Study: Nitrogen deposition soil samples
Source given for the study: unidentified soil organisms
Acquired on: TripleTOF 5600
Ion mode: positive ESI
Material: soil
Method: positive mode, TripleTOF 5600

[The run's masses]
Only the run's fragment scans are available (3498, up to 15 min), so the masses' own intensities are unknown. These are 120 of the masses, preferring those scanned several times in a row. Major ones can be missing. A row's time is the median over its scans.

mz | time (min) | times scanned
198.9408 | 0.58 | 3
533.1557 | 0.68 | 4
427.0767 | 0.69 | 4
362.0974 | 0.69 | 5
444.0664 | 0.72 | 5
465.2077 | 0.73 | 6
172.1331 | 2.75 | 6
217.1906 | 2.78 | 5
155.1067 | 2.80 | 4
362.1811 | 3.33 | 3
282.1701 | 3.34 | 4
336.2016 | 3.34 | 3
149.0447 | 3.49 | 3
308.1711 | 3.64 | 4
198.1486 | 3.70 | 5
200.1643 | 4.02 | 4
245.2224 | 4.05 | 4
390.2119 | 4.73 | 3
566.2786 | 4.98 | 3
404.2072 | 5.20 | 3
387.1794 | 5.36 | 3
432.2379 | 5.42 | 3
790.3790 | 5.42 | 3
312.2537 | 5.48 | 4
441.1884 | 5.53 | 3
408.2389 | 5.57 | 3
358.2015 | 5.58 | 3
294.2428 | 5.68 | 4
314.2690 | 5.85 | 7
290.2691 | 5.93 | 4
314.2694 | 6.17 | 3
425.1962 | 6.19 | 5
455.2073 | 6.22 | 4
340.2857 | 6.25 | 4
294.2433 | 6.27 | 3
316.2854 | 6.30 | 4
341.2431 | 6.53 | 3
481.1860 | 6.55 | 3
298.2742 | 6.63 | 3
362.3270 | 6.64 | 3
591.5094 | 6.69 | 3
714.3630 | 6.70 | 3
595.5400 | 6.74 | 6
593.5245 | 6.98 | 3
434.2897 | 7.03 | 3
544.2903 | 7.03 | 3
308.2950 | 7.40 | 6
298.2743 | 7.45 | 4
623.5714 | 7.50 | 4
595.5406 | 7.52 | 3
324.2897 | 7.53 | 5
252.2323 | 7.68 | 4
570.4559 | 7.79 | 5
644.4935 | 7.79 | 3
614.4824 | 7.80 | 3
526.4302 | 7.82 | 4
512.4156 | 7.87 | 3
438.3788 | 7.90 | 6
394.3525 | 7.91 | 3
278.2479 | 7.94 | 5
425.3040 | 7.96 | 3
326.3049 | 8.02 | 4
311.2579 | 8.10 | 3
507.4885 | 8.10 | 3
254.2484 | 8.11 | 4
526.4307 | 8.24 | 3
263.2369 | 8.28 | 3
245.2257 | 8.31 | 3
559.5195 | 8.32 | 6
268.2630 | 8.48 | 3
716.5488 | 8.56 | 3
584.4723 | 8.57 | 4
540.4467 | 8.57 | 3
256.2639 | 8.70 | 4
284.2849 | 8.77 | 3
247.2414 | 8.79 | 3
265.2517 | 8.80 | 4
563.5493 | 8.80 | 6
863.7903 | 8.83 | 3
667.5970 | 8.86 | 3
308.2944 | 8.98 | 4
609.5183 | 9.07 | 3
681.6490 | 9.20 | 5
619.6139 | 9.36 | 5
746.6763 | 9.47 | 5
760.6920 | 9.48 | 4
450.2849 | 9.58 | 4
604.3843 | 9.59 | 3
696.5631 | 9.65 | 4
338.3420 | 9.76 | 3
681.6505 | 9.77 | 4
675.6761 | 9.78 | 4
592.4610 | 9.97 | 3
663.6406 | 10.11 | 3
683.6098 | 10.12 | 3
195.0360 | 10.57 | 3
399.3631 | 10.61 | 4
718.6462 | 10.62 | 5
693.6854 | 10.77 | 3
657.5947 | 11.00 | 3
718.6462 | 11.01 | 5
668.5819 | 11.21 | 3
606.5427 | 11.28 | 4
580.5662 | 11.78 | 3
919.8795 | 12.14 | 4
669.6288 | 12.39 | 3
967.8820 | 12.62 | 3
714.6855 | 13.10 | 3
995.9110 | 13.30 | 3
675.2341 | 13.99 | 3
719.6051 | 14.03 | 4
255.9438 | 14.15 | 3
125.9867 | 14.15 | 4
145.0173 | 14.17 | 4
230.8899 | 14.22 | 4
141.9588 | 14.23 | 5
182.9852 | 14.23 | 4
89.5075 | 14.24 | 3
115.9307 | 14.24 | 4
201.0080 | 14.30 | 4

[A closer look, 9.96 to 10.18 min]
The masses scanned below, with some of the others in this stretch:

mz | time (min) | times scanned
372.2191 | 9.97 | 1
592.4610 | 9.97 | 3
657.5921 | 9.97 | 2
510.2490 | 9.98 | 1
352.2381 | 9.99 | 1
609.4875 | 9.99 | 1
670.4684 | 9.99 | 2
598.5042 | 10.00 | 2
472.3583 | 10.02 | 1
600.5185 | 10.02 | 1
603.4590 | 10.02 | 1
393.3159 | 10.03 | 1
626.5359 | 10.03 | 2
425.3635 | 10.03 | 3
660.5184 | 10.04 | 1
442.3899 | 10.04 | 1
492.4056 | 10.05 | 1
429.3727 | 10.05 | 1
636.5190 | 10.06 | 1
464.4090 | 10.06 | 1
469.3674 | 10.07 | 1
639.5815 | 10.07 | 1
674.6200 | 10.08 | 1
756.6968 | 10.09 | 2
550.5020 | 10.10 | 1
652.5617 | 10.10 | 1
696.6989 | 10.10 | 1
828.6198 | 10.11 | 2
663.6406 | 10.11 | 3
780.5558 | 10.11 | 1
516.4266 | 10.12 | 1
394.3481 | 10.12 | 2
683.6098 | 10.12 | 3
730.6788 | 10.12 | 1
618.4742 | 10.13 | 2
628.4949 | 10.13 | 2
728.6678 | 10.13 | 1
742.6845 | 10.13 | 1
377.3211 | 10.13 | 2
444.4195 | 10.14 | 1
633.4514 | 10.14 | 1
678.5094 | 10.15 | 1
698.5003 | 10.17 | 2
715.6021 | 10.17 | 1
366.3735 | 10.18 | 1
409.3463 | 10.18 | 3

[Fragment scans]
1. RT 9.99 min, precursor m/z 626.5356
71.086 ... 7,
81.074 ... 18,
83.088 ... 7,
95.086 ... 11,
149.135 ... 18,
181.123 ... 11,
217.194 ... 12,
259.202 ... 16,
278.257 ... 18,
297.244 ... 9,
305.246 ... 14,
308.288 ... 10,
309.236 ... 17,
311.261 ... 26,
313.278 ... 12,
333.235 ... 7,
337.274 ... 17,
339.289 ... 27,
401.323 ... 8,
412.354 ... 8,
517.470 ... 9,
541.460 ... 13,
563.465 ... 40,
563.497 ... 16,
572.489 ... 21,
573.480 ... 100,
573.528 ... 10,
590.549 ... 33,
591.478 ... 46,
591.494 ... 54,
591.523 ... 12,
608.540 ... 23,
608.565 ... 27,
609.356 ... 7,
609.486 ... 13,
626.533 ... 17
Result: Best ion formula, uncertain: C37H72NO6+.

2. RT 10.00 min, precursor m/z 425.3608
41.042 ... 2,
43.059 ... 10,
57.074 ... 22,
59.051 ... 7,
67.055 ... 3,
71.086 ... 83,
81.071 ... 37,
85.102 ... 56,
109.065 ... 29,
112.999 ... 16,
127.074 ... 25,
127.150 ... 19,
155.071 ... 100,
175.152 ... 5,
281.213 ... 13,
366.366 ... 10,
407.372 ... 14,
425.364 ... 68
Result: Level 2: DINCH | C26H48O4 | [M+H]+ | C1CCCC(C(=O)OCCCCCCC(C)C)C1C(=O)OCCCCCCC(C)C.
Fragment ions: m/z 71.086 C5H11+ (piece *CCC(C)C); m/z 81.071 C6H9+; m/z 85.102 C6H13+ (piece *CCCC(C)C); m/z 109.065 C7H9O+; m/z 127.074 C7H11O2+; m/z 127.150 C9H19+ (piece *CCCCCCC(C)C); m/z 155.071 C8H11O3+; m/z 281.213 C17H29O3+ (piece *C(=O)C1CCCCC1C(=O)OCCCCCCC(C)C); m/z 425.364 precursor

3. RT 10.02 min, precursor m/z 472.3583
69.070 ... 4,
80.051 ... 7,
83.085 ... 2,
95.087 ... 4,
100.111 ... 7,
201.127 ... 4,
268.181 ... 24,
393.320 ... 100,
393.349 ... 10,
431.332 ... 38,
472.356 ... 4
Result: By mass alone: 100.111 C6H14N+, 80.051 C5H6N+.

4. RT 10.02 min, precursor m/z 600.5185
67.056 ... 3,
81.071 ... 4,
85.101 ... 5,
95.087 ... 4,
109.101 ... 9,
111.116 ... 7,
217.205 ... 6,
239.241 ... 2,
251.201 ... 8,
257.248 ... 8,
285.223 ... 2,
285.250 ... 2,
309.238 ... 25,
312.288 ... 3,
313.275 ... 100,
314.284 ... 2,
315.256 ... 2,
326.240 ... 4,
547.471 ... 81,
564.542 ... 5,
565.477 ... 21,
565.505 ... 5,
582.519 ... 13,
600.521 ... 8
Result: Best ion formula, uncertain: C35H70NO6+.
Fragment ions: m/z 85.101 C6H13+; m/z 109.101 C8H13+; m/z 111.116 C8H15+; m/z 251.201 C16H27O2+; m/z 257.248 C16H33O2+; m/z 313.275 C19H37O3+; m/z 547.471 C35H63O4+ (loss of 2 H2O + NH3); m/z 600.521 precursor

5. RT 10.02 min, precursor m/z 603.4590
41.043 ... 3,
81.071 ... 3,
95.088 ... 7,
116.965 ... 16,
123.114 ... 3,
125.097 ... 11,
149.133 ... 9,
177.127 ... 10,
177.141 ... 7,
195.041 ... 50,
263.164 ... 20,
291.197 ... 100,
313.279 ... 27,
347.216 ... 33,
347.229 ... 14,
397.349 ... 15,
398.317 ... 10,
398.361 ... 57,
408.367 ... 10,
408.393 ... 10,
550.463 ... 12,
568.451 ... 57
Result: Best ion formula, uncertain: C35H64NaO6+.
Fragment ions: m/z 125.097 C8H13O+; m/z 149.133 C11H17+; m/z 291.197 C18H27O3+

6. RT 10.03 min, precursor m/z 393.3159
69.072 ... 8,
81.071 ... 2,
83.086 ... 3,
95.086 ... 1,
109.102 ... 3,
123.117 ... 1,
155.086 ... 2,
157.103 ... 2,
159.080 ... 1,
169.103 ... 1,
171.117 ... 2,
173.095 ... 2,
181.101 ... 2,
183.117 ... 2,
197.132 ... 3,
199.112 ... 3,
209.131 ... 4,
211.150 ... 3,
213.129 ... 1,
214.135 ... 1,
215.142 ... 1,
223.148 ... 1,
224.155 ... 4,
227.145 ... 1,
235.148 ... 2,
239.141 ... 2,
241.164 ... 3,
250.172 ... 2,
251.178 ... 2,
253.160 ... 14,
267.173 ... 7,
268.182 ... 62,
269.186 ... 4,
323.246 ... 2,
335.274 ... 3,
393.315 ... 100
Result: Tentatively Ergosta-4,6,8(14),22-tetraen-3-one, CC(C)C(C)C=CC(C)C1CCC2=C3C=CC4=CC(=O)CCC4(C)C3CCC21C (C28H40O, [M+H]+).
Fragment ions: m/z 83.086 C6H11+; m/z 109.102 C8H13+; m/z 197.132 C15H17+ (loss of C13H24O); m/z 199.112 C14H15O+ (loss of C14H26); m/z 209.131 C16H17+ (loss of C12H24O); m/z 211.150 C16H19+ (loss of C12H22O); m/z 253.160 C18H21O+ (loss of C10H20); m/z 267.173 C19H23O+ (loss of C9H18); m/z 335.274 C25H35+ (loss of C3H6O); m/z 393.315 precursor
Chance of each structure for C28H40O [M+H]+: Ergosta-4,6,8(14),22-tetraen-3-one, CC(C)C(C)C=CC(C)C1CCC2=C3C=CC4=CC(=O)CCC4(C)C3CCC21C 66%; none of these 34%

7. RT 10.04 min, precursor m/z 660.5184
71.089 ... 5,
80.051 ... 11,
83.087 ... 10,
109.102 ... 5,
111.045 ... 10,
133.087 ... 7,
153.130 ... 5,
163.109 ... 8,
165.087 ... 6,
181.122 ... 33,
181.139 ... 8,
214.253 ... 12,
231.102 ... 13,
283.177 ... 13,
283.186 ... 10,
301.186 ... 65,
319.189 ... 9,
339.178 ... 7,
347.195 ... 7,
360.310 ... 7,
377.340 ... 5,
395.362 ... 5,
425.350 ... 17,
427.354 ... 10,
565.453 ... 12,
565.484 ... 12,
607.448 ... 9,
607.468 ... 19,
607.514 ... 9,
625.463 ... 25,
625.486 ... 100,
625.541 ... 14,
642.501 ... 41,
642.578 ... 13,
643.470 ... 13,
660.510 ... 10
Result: Best ion formula, uncertain: C40H70NO6+.
Fragment ions: m/z 109.102 C8H13+; m/z 111.045 C6H7O2+; m/z 181.122 C11H17O2+; m/z 214.253 C14H32N+; m/z 231.102 C14H15O3+; m/z 319.189 C19H27O4+; m/z 360.310 C20H42NO4+; m/z 377.340 C25H45O2+; m/z 427.354 C29H47O2+; m/z 565.484 C35H65O5+ (loss of C5H5NO); m/z 607.468 C40H63O4+ (loss of 2 H2O + NH3); m/z 625.486 C40H65O5+ (loss of H2O + NH3)

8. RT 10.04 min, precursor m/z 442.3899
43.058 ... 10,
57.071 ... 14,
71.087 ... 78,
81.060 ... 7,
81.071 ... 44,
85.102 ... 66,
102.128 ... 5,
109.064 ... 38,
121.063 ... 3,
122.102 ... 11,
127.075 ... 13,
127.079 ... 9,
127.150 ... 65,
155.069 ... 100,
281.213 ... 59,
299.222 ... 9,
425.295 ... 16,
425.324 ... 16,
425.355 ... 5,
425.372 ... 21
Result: Appears at about the same time as scan 2, and the two masses fit one molecule, C26H48O4, as [M+H]+ there and [M+NH4]+ here. So this ion is probably C26H52NO4+.
Fragment ions: m/z 57.071 C4H9+; m/z 71.087 C5H11+; m/z 81.071 C6H9+; m/z 85.102 C6H13+; m/z 109.064 C7H9O+; m/z 127.075 C7H11O2+; m/z 127.150 C9H19+; m/z 299.222 C17H31O4+ (loss of C9H21N)

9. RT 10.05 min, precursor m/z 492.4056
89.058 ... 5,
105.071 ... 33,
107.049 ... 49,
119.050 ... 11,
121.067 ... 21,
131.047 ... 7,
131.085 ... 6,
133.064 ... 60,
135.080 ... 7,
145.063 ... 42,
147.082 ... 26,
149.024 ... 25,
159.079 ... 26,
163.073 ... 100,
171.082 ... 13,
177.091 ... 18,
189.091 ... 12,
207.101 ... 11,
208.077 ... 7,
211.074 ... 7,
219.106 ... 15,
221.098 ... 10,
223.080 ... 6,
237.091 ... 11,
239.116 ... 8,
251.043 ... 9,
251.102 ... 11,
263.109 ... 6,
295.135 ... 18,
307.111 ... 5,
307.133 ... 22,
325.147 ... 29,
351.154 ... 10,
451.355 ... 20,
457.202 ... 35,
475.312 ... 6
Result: Best ion formula, uncertain: C28H55NNaO4+. Another ion of the same compound would help confirm this.
Fragment ions: m/z 105.071 C8H9+; m/z 107.049 C7H7O+; m/z 119.050 C8H7O+; m/z 131.085 C10H11+; m/z 135.080 C9H11O+; m/z 163.073 C8H12NaO2+; m/z 177.091 C11H13O2+

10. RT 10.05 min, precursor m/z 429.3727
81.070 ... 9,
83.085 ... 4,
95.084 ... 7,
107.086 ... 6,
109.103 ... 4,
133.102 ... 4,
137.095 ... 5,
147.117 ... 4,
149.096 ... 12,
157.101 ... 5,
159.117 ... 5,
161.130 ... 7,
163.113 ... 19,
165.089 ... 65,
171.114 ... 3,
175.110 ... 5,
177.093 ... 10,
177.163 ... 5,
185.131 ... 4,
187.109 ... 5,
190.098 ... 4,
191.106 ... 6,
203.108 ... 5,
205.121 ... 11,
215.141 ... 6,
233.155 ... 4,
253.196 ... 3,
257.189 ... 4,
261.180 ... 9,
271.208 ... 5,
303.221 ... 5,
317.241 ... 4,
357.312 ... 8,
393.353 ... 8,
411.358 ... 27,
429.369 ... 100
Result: Ion C29H49O2+, likely [M+H]+ of C29H48O2; structure open.

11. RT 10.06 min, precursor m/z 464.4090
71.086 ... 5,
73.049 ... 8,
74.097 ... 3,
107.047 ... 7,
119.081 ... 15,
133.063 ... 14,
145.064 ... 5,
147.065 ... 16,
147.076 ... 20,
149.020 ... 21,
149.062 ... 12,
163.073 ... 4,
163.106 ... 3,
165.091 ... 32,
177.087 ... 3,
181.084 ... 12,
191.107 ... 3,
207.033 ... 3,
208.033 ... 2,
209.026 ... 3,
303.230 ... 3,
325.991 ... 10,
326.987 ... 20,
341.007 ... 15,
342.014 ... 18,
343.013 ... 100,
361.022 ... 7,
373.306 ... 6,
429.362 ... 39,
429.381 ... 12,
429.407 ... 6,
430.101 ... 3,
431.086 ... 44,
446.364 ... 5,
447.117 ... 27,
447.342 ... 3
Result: Best ion formula, uncertain: C29H54NO3+. Another ion of the same compound would help confirm this. Much of the strong signal is not assigned to this ion.

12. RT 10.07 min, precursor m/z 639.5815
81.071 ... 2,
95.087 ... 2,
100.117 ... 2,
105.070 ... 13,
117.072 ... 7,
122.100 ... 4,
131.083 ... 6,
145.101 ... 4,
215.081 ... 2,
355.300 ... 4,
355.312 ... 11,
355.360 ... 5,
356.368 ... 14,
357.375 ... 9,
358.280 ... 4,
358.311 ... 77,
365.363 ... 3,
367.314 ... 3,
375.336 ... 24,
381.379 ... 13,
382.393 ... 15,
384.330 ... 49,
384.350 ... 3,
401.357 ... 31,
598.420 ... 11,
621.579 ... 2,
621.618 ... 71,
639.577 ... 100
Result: Best ion formula, uncertain: C42H75N2O2+. Another ion of the same compound would help confirm this.
Fragment ions: m/z 105.070 C8H9+; m/z 145.101 C11H13+; m/z 355.300 C25H39O+; m/z 355.312 C24H39N2+; m/z 355.360 C23H47O2+; m/z 357.375 C23H49O2+; m/z 358.311 C24H40NO+; m/z 367.314 C25H39N2+; m/z 375.336 C24H43N2O+; m/z 384.330 C26H42NO+; m/z 401.357 C26H45N2O+; m/z 639.577 precursor

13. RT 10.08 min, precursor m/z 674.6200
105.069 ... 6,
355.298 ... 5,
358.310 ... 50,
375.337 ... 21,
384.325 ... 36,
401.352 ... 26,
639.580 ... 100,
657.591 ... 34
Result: Best ion formula, uncertain: C42H80N3O3+. Another ion of the same compound would help confirm this.
Fragment ions: m/z 105.069 C8H9+; m/z 375.337 C24H43N2O+; m/z 384.325 C21H42N3O3+; m/z 401.352 C26H45N2O+; m/z 639.580 C42H75N2O2+ (loss of H2O + NH3); m/z 657.591 C42H77N2O3+ (loss of NH3)

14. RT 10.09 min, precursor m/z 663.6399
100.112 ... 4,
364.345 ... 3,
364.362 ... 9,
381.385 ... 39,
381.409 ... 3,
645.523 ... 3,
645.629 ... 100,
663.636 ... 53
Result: Ion C42H83N2O3+, likely [M+H]+ of C42H82N2O3; structure open. Likely class: Fatty Acyls.
Fragment ions: m/z 364.362 C24H46NO+; m/z 381.385 C24H49N2O+; m/z 645.629 C42H81N2O2+ (loss of H2O); m/z 663.636 precursor
Chance of each structure: CCCCCCC(O)CCCCCCCCCCC(=O)NCCCCCCNC(=O)CCCCCCCCCCC(O)CCCCCC as [M+H-H2O]+ 6%; CCCCCCCCC=CCCCCCCCC(=O)NCCCCCCNC(=O)CCCCCCCCCCC(O)CCCCCC as [M+H]+ (in silico) 6%; none of these 88%

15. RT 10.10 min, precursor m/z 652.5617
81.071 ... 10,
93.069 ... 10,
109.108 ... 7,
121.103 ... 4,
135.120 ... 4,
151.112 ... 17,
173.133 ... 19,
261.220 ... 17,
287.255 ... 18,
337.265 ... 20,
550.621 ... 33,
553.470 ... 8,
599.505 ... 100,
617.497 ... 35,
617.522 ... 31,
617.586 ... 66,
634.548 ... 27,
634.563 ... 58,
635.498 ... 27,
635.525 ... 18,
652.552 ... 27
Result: Losses from the precursor: H2O to 634.548, H2O + NH3 to 617.522. By mass alone: 81.071 C6H9+.

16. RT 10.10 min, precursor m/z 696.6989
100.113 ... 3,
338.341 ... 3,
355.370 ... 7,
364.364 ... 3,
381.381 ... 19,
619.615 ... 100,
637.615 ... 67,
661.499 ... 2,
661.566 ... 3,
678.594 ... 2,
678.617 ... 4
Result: Reads as inorganic or metal-containing ion.

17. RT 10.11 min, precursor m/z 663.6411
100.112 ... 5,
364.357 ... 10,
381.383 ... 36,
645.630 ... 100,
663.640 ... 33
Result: Best ion formula, uncertain: C42H83N2O3+.
Fragment ions: m/z 100.112 C6H14N+; m/z 364.357 C24H46NO+; m/z 381.383 C24H49N2O+; m/z 645.630 C42H81N2O2+ (loss of H2O); m/z 663.640 precursor

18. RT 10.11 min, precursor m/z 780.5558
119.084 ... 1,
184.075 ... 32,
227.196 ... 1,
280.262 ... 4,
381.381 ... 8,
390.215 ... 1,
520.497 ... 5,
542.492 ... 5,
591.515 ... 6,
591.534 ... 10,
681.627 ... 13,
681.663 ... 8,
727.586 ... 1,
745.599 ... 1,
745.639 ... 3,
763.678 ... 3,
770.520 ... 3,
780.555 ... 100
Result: phosphatidylcholine; PC 36:5; C44H78NO8P; [M+H]+. Only the total of carbons and double bonds is known.
Fragment ions: m/z 280.262 C18H34NO+; m/z 542.492 C36H64NO2+; m/z 591.534 C38H71O4+ (loss of C6H8NO4P); m/z 780.555 precursor

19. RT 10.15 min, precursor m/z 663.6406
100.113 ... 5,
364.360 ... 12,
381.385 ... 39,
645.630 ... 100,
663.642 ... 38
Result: Best ion formula, uncertain: C42H83N2O3+.
Fragment ions: m/z 100.113 C6H14N+; m/z 364.360 C24H46NO+; m/z 381.385 C24H49N2O+; m/z 645.630 C42H81N2O2+ (loss of H2O); m/z 663.642 precursor

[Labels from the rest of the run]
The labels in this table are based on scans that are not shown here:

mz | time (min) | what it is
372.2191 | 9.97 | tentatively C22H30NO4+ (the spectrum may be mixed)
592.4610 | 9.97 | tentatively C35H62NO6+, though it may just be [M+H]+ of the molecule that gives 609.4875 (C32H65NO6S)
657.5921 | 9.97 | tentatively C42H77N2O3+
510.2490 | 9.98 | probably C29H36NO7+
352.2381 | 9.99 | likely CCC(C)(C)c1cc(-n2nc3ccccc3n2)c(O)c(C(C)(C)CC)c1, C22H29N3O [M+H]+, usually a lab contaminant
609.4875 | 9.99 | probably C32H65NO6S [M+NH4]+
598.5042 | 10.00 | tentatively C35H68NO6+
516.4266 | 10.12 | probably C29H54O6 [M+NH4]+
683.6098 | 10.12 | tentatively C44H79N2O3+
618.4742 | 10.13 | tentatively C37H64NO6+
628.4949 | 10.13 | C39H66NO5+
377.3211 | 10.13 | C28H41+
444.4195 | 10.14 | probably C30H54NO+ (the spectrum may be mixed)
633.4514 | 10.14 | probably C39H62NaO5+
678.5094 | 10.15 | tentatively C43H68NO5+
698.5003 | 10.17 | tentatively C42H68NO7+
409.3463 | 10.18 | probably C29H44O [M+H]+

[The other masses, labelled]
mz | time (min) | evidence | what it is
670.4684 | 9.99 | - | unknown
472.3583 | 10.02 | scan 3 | unknown
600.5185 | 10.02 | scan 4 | tentatively C35H70NO6+
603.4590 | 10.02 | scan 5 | tentatively C35H64NaO6+
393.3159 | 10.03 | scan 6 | tentatively Ergosta-4,6,8(14),22-tetraen-3-one, C28H40O [M+H]+
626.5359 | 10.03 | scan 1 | tentatively C37H72NO6+
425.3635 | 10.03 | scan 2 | putatively DINCH, C26H48O4 [M+H]+, usually a lab contaminant
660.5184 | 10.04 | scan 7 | tentatively C40H70NO6+
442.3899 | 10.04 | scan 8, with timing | probably [M+NH4]+ of the molecule that gives 425.3635 (putatively DINCH), usually a lab contaminant
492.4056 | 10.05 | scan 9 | tentatively C28H55NNaO4+
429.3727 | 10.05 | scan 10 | probably C29H48O2 [M+H]+
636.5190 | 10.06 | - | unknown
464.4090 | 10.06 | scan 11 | tentatively C29H54NO3+ (the spectrum may be mixed)
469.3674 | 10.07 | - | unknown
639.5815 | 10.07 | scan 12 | tentatively C42H75N2O2+
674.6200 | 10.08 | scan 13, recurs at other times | tentatively C42H80N3O3+ (perhaps background, or a peak's tail)
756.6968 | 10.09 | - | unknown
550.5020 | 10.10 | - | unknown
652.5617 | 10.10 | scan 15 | unknown
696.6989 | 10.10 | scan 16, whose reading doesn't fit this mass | unknown
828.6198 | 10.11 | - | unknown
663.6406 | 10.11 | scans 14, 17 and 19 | probably C42H82N2O3 [M+H]+
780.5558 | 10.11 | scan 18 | PC 36:5, C44H78NO8P [M+H]+
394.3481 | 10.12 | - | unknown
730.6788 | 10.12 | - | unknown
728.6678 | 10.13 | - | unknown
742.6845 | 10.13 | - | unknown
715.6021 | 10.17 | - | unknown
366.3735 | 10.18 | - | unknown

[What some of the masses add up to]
- At 10.03 min, 2 masses probably come from one molecule, putatively DINCH (C26H48O4), usually a lab contaminant: 425.3635 [M+H]+ and 442.3899 [M+NH4]+.